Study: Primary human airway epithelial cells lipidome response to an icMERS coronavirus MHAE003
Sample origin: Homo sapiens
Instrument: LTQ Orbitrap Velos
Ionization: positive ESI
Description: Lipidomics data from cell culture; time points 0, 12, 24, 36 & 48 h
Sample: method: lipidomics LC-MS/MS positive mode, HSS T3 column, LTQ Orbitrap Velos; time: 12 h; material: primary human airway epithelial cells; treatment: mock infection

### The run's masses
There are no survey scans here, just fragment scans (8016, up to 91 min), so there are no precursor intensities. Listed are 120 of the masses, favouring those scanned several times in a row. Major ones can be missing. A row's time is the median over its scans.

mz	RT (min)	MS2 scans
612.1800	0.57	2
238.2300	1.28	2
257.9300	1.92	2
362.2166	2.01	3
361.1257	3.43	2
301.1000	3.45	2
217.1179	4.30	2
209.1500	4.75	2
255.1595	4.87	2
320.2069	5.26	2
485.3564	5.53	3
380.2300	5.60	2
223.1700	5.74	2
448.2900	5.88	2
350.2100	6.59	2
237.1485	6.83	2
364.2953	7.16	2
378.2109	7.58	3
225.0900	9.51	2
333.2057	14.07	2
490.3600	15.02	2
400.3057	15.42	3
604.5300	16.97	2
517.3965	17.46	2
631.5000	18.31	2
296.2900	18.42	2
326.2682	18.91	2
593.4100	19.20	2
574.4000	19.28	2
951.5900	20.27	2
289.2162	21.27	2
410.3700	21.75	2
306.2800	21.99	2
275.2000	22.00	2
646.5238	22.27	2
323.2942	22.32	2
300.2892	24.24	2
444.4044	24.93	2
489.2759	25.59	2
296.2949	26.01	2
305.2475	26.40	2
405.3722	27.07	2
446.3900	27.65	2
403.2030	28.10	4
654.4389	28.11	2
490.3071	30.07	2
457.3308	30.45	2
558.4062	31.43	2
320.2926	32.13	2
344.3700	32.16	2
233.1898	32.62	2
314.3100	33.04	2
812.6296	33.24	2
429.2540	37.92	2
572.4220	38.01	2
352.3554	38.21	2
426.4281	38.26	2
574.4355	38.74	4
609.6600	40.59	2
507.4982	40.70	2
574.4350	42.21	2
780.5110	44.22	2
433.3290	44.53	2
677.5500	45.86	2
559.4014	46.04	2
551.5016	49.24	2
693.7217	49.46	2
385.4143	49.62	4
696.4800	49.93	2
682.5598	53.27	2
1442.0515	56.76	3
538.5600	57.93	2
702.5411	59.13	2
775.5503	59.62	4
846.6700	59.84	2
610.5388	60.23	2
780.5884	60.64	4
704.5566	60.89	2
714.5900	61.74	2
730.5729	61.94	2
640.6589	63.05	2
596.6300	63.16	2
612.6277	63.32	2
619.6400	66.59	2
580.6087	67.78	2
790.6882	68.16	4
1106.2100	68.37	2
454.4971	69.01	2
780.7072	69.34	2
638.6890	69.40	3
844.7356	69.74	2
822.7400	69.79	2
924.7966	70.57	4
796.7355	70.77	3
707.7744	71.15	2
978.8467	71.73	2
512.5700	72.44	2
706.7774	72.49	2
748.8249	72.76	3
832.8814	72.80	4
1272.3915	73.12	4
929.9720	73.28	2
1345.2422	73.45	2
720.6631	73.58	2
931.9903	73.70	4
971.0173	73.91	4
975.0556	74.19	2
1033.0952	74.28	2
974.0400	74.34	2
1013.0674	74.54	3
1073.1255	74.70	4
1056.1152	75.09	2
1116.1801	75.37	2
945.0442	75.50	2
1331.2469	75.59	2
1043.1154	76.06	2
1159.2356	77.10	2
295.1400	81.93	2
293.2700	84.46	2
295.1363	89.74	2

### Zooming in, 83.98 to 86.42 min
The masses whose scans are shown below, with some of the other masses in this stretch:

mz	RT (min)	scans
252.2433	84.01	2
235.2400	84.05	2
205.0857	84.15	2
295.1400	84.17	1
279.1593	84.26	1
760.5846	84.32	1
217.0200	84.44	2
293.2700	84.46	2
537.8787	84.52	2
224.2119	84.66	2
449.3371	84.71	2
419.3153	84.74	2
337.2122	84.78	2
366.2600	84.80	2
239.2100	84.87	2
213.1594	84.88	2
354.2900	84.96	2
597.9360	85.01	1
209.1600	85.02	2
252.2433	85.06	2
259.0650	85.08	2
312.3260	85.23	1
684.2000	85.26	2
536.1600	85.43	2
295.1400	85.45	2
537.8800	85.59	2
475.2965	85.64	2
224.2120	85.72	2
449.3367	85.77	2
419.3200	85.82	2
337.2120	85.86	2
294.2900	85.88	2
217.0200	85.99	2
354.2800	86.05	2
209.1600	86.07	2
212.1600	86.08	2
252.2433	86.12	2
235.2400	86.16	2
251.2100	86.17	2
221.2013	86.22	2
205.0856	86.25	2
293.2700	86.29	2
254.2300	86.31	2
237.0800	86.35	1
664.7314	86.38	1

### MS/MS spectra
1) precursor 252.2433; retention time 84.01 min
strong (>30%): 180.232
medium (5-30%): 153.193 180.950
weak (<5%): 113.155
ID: Composition C15H30N3+; not identified further. A better scan would help confirm this. Much of the strong signal is not assigned to this ion.

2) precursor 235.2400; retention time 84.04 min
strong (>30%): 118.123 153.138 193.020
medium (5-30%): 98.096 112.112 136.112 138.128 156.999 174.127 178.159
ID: The ion at 118.123 would be the monomer if this is a proton-bound dimer. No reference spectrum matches. No formula scored well.

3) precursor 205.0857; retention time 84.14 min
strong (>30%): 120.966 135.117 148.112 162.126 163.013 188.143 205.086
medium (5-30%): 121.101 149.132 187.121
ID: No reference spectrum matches. No formula scored well.

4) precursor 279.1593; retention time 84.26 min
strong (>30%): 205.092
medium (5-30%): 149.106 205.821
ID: Tentative composition C16H23O4+. A better scan would help confirm this. Much of the strong signal is not assigned to this ion.

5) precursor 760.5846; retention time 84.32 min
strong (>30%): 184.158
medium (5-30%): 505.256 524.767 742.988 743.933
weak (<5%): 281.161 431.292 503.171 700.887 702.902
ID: Composition C42H83NO8P+; not identified further. A better scan would help confirm this. Much of the strong signal is not assigned to this ion.

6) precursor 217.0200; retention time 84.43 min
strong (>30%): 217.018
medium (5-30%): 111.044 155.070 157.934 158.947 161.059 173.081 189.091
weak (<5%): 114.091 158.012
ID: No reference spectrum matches. No formula scored well.

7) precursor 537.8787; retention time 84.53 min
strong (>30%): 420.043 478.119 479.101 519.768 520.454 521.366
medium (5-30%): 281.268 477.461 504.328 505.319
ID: Reads as inorganic or metal-containing ion. A better scan would help confirm this. Estimated probability 0.78.

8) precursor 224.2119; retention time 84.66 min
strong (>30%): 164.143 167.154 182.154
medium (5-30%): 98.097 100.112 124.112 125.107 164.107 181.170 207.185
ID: Ion C13H26N3+, likely [M+H]+ of C13H25N3; structure open. Estimated probability 0.87.
Peak formulas, by exact mass:
98.097 C6H12N+
100.112 C6H14N+
124.112 C8H14N+
125.107 C7H13N2+ (C6H13N lost)
164.143 C11H18N+ (C2H8N2 lost)
167.154 C10H19N2+ (C3H7N lost)
181.170 C11H21N2+ (C2H5N lost)
207.185 C13H23N2+ (NH3 lost)
Possible structures for C13H25N3 [M+H]+ (probability):
CC(C)C1N2CC3(C)CN1CC(C)(C2)C3N (0.11)
other (0.89)

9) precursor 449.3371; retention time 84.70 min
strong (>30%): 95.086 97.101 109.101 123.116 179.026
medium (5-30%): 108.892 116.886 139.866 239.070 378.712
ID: Tentative composition C26H45N2O4+. A better scan would help confirm this. Estimated probability 0.77.
Peak formulas, by exact mass:
95.086 C7H11+
97.101 C7H13+
109.101 C8H13+
123.116 C9H15+

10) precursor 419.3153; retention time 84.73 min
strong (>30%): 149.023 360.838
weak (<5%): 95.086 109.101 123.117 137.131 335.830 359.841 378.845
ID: Ion C26H43O4+, likely [M+H]+ of C26H42O4; structure open. Much of the strong signal is not assigned to this ion.

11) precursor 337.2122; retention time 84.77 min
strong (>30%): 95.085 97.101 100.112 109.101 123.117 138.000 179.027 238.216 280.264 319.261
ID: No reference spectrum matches. No formula scored well. Small ions: 123.117 C9H15+, 109.101 C8H13+, 100.112 C6H14N+, 97.101 C7H13+, 95.085 C7H11+.

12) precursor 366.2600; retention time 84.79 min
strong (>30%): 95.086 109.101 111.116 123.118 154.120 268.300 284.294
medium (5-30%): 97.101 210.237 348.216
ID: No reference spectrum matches. No formula scored well. Small ions: 123.118 C9H15+, 111.116 C8H15+, 109.101 C8H13+, 97.101 C7H13+, 95.086 C7H11+.

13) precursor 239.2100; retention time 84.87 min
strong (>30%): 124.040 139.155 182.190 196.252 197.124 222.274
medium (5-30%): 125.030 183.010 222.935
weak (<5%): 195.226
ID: Composition C14H27N2O+; not identified further. A better scan would help confirm this. Much of the strong signal is not assigned to this ion.

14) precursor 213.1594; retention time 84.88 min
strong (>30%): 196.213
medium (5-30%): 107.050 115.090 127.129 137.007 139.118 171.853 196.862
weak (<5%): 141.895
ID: Tentative composition C11H21N2O2+. Much of the strong signal is not assigned to this ion.

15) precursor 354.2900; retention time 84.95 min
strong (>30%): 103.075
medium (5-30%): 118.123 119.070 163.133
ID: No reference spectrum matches. No formula scored well. Small ions: 119.070 C5H11O3+, 118.123 C6H16NO+.

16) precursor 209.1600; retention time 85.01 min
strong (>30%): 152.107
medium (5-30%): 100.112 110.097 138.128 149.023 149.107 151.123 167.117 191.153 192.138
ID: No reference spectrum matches. No formula scored well.

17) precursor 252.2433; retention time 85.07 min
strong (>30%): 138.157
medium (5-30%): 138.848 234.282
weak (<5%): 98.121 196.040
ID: Composition C15H30N3+; not identified further. A better scan would help confirm this. Much of the strong signal is not assigned to this ion.

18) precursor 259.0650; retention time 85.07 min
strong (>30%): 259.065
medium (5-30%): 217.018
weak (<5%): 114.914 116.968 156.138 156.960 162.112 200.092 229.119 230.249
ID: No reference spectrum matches. No formula scored well. Precursor loses C3H6 to 217.018.

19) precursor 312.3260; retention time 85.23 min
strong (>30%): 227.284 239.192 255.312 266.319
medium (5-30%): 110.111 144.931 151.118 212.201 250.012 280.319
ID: Tentative composition C20H42NO+. A better scan would help confirm this.

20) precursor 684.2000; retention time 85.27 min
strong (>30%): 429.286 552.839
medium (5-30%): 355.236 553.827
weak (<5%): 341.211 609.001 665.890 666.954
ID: Reads as siloxane background ion. A better scan would help confirm this. Estimated probability 0.93.

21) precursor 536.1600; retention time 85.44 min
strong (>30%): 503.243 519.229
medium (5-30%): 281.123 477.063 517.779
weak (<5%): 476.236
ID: Reads as siloxane background ion. A better scan would help confirm this. Estimated probability 0.93.

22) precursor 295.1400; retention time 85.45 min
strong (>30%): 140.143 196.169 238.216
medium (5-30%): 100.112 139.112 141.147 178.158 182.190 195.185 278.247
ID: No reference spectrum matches. No formula scored well. Small ions: 140.143 C9H18N+, 100.112 C6H14N+.

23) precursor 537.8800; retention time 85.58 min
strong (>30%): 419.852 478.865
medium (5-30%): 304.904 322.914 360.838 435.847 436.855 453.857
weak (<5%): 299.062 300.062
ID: Reads as inorganic or metal-containing ion. Estimated probability 0.80.

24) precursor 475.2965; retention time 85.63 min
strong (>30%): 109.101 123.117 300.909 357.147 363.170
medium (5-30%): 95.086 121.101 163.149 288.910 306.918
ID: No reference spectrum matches. No formula scored well. Small ions: 163.149 C12H19+, 123.117 C9H15+, 121.101 C9H13+, 109.101 C8H13+, 95.086 C7H11+.

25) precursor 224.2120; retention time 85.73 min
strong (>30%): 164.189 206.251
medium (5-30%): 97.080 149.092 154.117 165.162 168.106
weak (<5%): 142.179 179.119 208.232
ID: Composition C13H26N3+; not identified further. A better scan would help confirm this. Much of the strong signal is not assigned to this ion.

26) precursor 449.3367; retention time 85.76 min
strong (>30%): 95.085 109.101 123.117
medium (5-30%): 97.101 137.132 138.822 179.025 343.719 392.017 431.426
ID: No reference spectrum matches. Ranked ion formulas (unconfirmed): C26H45N2O4+, score 0.48. Small ions: 137.132 C10H17+, 123.117 C9H15+, 109.101 C8H13+, 97.101 C7H13+, 95.085 C7H11+.

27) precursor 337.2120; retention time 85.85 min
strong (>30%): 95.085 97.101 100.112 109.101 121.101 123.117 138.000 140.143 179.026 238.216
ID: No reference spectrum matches. No formula scored well. Small ions: 140.143 C9H18N+, 123.117 C9H15+, 121.101 C9H13+, 109.101 C8H13+, 100.112 C6H14N+, 97.101 C7H13+, 95.085 C7H11+.

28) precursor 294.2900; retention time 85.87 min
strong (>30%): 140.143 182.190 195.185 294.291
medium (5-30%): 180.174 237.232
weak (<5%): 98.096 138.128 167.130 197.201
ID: Ion C18H36N3+, likely [M+H]+ of C18H35N3; structure open. Estimated probability 0.87.
Peak formulas, by exact mass:
140.143 C9H18N+
180.174 C12H22N+
182.190 C12H24N+
195.185 C12H23N2+ (C6H13N lost)
197.201 C12H25N2+ (C6H11N lost)
237.232 C15H29N2+ (C3H7N lost)
294.291 precursor

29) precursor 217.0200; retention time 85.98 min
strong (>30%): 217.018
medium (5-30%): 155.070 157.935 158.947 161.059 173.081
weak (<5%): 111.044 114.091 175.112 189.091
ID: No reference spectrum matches. No formula scored well.

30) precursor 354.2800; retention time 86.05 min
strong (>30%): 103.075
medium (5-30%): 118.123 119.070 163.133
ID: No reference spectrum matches. No formula scored well. Small ions: 163.133 C8H19O3+, 119.070 C5H11O3+, 118.123 C6H16NO+.

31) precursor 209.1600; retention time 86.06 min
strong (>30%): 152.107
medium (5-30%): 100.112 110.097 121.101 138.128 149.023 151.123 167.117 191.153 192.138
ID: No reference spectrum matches. No formula scored well.

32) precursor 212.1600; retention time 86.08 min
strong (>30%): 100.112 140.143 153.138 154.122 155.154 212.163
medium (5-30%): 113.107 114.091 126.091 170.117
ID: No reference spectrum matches. No formula scored well.

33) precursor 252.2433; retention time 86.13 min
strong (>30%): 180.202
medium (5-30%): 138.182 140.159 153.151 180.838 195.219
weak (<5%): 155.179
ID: Composition C15H30N3+; not identified further. A better scan would help confirm this. Much of the strong signal is not assigned to this ion.

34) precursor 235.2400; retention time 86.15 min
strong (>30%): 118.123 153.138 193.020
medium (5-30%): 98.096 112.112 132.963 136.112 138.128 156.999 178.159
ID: The ion at 118.123 would be the monomer if this is a proton-bound dimer. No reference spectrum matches. No formula scored well.

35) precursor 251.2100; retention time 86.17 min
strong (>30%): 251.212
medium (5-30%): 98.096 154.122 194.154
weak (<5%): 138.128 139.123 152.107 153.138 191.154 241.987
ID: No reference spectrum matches. Ranked ion formulas (unconfirmed): C15H27N2O+, score 0.77. Top candidate: [M+H]+ of C15H26N2O. Assuming C15H27N2O+: fragments: 194.154 C12H20NO+, 191.154 C12H19N2+, 154.122 C9H16NO+, 153.138 C9H17N2+, 152.107 C9H14NO+, 139.123 C8H15N2+, 138.128 C9H16N+, 98.096 C6H12N+.

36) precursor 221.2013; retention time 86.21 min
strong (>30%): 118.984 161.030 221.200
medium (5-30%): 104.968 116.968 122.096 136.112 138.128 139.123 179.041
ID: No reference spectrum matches. No formula scored well. Small ions: 139.123 C8H15N2+, 138.128 C9H16N+, 136.112 C9H14N+, 122.096 C8H12N+.

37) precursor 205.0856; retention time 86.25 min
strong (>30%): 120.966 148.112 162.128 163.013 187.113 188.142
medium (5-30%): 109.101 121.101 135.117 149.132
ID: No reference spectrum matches. No formula scored well. Small ions: 109.101 C8H13+.

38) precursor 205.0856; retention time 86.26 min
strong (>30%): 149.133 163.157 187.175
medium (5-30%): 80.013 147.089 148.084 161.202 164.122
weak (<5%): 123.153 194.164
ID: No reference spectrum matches. No formula scored well.

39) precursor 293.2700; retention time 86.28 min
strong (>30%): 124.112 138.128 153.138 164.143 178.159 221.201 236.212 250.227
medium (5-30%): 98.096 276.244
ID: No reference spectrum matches. Ranked ion formulas (unconfirmed): C17H33N4+, score 0.88. Top candidate: [M+H]+ of C17H32N4. Assuming C17H33N4+: peaks explained: 276.244 C17H30N3+, 250.227 C15H28N3+, 236.212 C14H26N3+, 221.201 C14H25N2+, 178.159 C12H20N+, 164.143 C11H18N+, 153.138 C9H17N2+, 138.128 C9H16N+, 124.112 C8H14N+, 98.096 C6H12N+. Precursor loses NH3 to 276.244.

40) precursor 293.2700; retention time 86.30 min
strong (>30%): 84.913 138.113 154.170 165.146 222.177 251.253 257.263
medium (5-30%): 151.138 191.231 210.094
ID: Composition C17H33N4+; not identified further. A better scan would help confirm this. Much of the strong signal is not assigned to this ion.

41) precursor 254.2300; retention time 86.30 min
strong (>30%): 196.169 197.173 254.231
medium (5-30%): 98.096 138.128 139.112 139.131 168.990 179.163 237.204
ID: Tentative composition C15H29N2O+. The selected precursor is its M+1 isotope peak.

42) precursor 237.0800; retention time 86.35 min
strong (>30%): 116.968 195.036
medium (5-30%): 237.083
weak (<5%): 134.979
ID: Reads as inorganic or metal-containing ion. Estimated probability 0.93.

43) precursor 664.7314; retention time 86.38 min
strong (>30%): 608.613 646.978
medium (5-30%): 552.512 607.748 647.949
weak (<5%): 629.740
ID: Reads as inorganic or metal-containing ion. A better scan would help confirm this. Estimated probability 0.77.

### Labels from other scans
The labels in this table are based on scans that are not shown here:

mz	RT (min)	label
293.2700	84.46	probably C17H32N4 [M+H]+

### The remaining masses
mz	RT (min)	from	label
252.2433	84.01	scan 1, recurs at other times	probably C15H30N3+ (the spectrum may be mixed) (perhaps background, or a peak's tail)
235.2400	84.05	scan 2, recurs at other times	unlabelled (perhaps background, or a peak's tail)
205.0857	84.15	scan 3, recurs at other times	unlabelled (perhaps background, or a peak's tail)
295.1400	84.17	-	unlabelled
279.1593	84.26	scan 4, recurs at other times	tentatively C16H23O4+ (the spectrum may be mixed) (perhaps background, or a peak's tail)
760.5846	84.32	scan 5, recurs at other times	probably C42H83NO8P+ (the spectrum may be mixed) (perhaps background, or a peak's tail)
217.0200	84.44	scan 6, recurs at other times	unlabelled (perhaps background, or a peak's tail)
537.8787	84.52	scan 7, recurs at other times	probably an inorganic or metal-containing ion (perhaps background, or a peak's tail)
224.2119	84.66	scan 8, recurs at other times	probably C13H25N3 [M+H]+ (perhaps background, or a peak's tail)
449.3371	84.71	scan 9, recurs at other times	tentatively C26H45N2O4+ (perhaps background, or a peak's tail)
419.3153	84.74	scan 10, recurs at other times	probably C26H42O4 [M+H]+ (the spectrum may be mixed) (perhaps background, or a peak's tail)
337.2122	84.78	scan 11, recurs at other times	unlabelled (perhaps background, or a peak's tail)
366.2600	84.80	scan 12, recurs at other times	unlabelled (perhaps background, or a peak's tail)
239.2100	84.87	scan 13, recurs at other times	probably C14H27N2O+ (the spectrum may be mixed) (perhaps background, or a peak's tail)
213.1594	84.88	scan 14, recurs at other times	tentatively C11H21N2O2+ (the spectrum may be mixed) (perhaps background, or a peak's tail)
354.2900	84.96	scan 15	unlabelled
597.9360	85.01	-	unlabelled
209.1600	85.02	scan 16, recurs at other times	unlabelled (perhaps background, or a peak's tail)
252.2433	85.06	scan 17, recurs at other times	probably C15H30N3+ (the spectrum may be mixed) (perhaps background, or a peak's tail)
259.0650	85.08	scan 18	unlabelled
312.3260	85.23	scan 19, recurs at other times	tentatively C20H42NO+ (perhaps background, or a peak's tail)
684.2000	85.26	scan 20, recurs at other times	probably a siloxane background ion (perhaps background, or a peak's tail)
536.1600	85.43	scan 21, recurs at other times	probably a siloxane background ion (perhaps background, or a peak's tail)
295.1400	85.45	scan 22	unlabelled
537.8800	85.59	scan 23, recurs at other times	probably an inorganic or metal-containing ion (perhaps background, or a peak's tail)
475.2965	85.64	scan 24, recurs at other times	unlabelled (perhaps background, or a peak's tail)
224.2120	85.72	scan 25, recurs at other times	probably C13H26N3+ (the spectrum may be mixed) (perhaps background, or a peak's tail)
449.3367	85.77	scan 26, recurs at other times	unlabelled (perhaps background, or a peak's tail)
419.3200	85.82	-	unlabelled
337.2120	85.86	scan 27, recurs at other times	unlabelled (perhaps background, or a peak's tail)
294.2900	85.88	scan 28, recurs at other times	probably C18H35N3 [M+H]+ (perhaps background, or a peak's tail)
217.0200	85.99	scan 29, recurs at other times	unlabelled (perhaps background, or a peak's tail)
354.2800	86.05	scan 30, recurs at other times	unlabelled (perhaps background, or a peak's tail)
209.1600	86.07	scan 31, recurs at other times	unlabelled (perhaps background, or a peak's tail)
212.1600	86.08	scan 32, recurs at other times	unlabelled (perhaps background, or a peak's tail)
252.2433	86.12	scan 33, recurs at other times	probably C15H30N3+ (the spectrum may be mixed) (perhaps background, or a peak's tail)
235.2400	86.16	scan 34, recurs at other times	unlabelled (perhaps background, or a peak's tail)
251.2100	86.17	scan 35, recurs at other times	unlabelled (perhaps background, or a peak's tail)
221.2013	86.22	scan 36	unlabelled
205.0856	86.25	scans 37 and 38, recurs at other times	unlabelled (perhaps background, or a peak's tail)
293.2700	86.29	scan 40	probably C17H33N4+ (the spectrum may be mixed)
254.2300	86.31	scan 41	perhaps an isotope peak of C15H29N2O+
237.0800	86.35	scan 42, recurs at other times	probably an inorganic or metal-containing ion (perhaps background, or a peak's tail)
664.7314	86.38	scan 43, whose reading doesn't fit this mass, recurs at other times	unlabelled (perhaps background, or a peak's tail)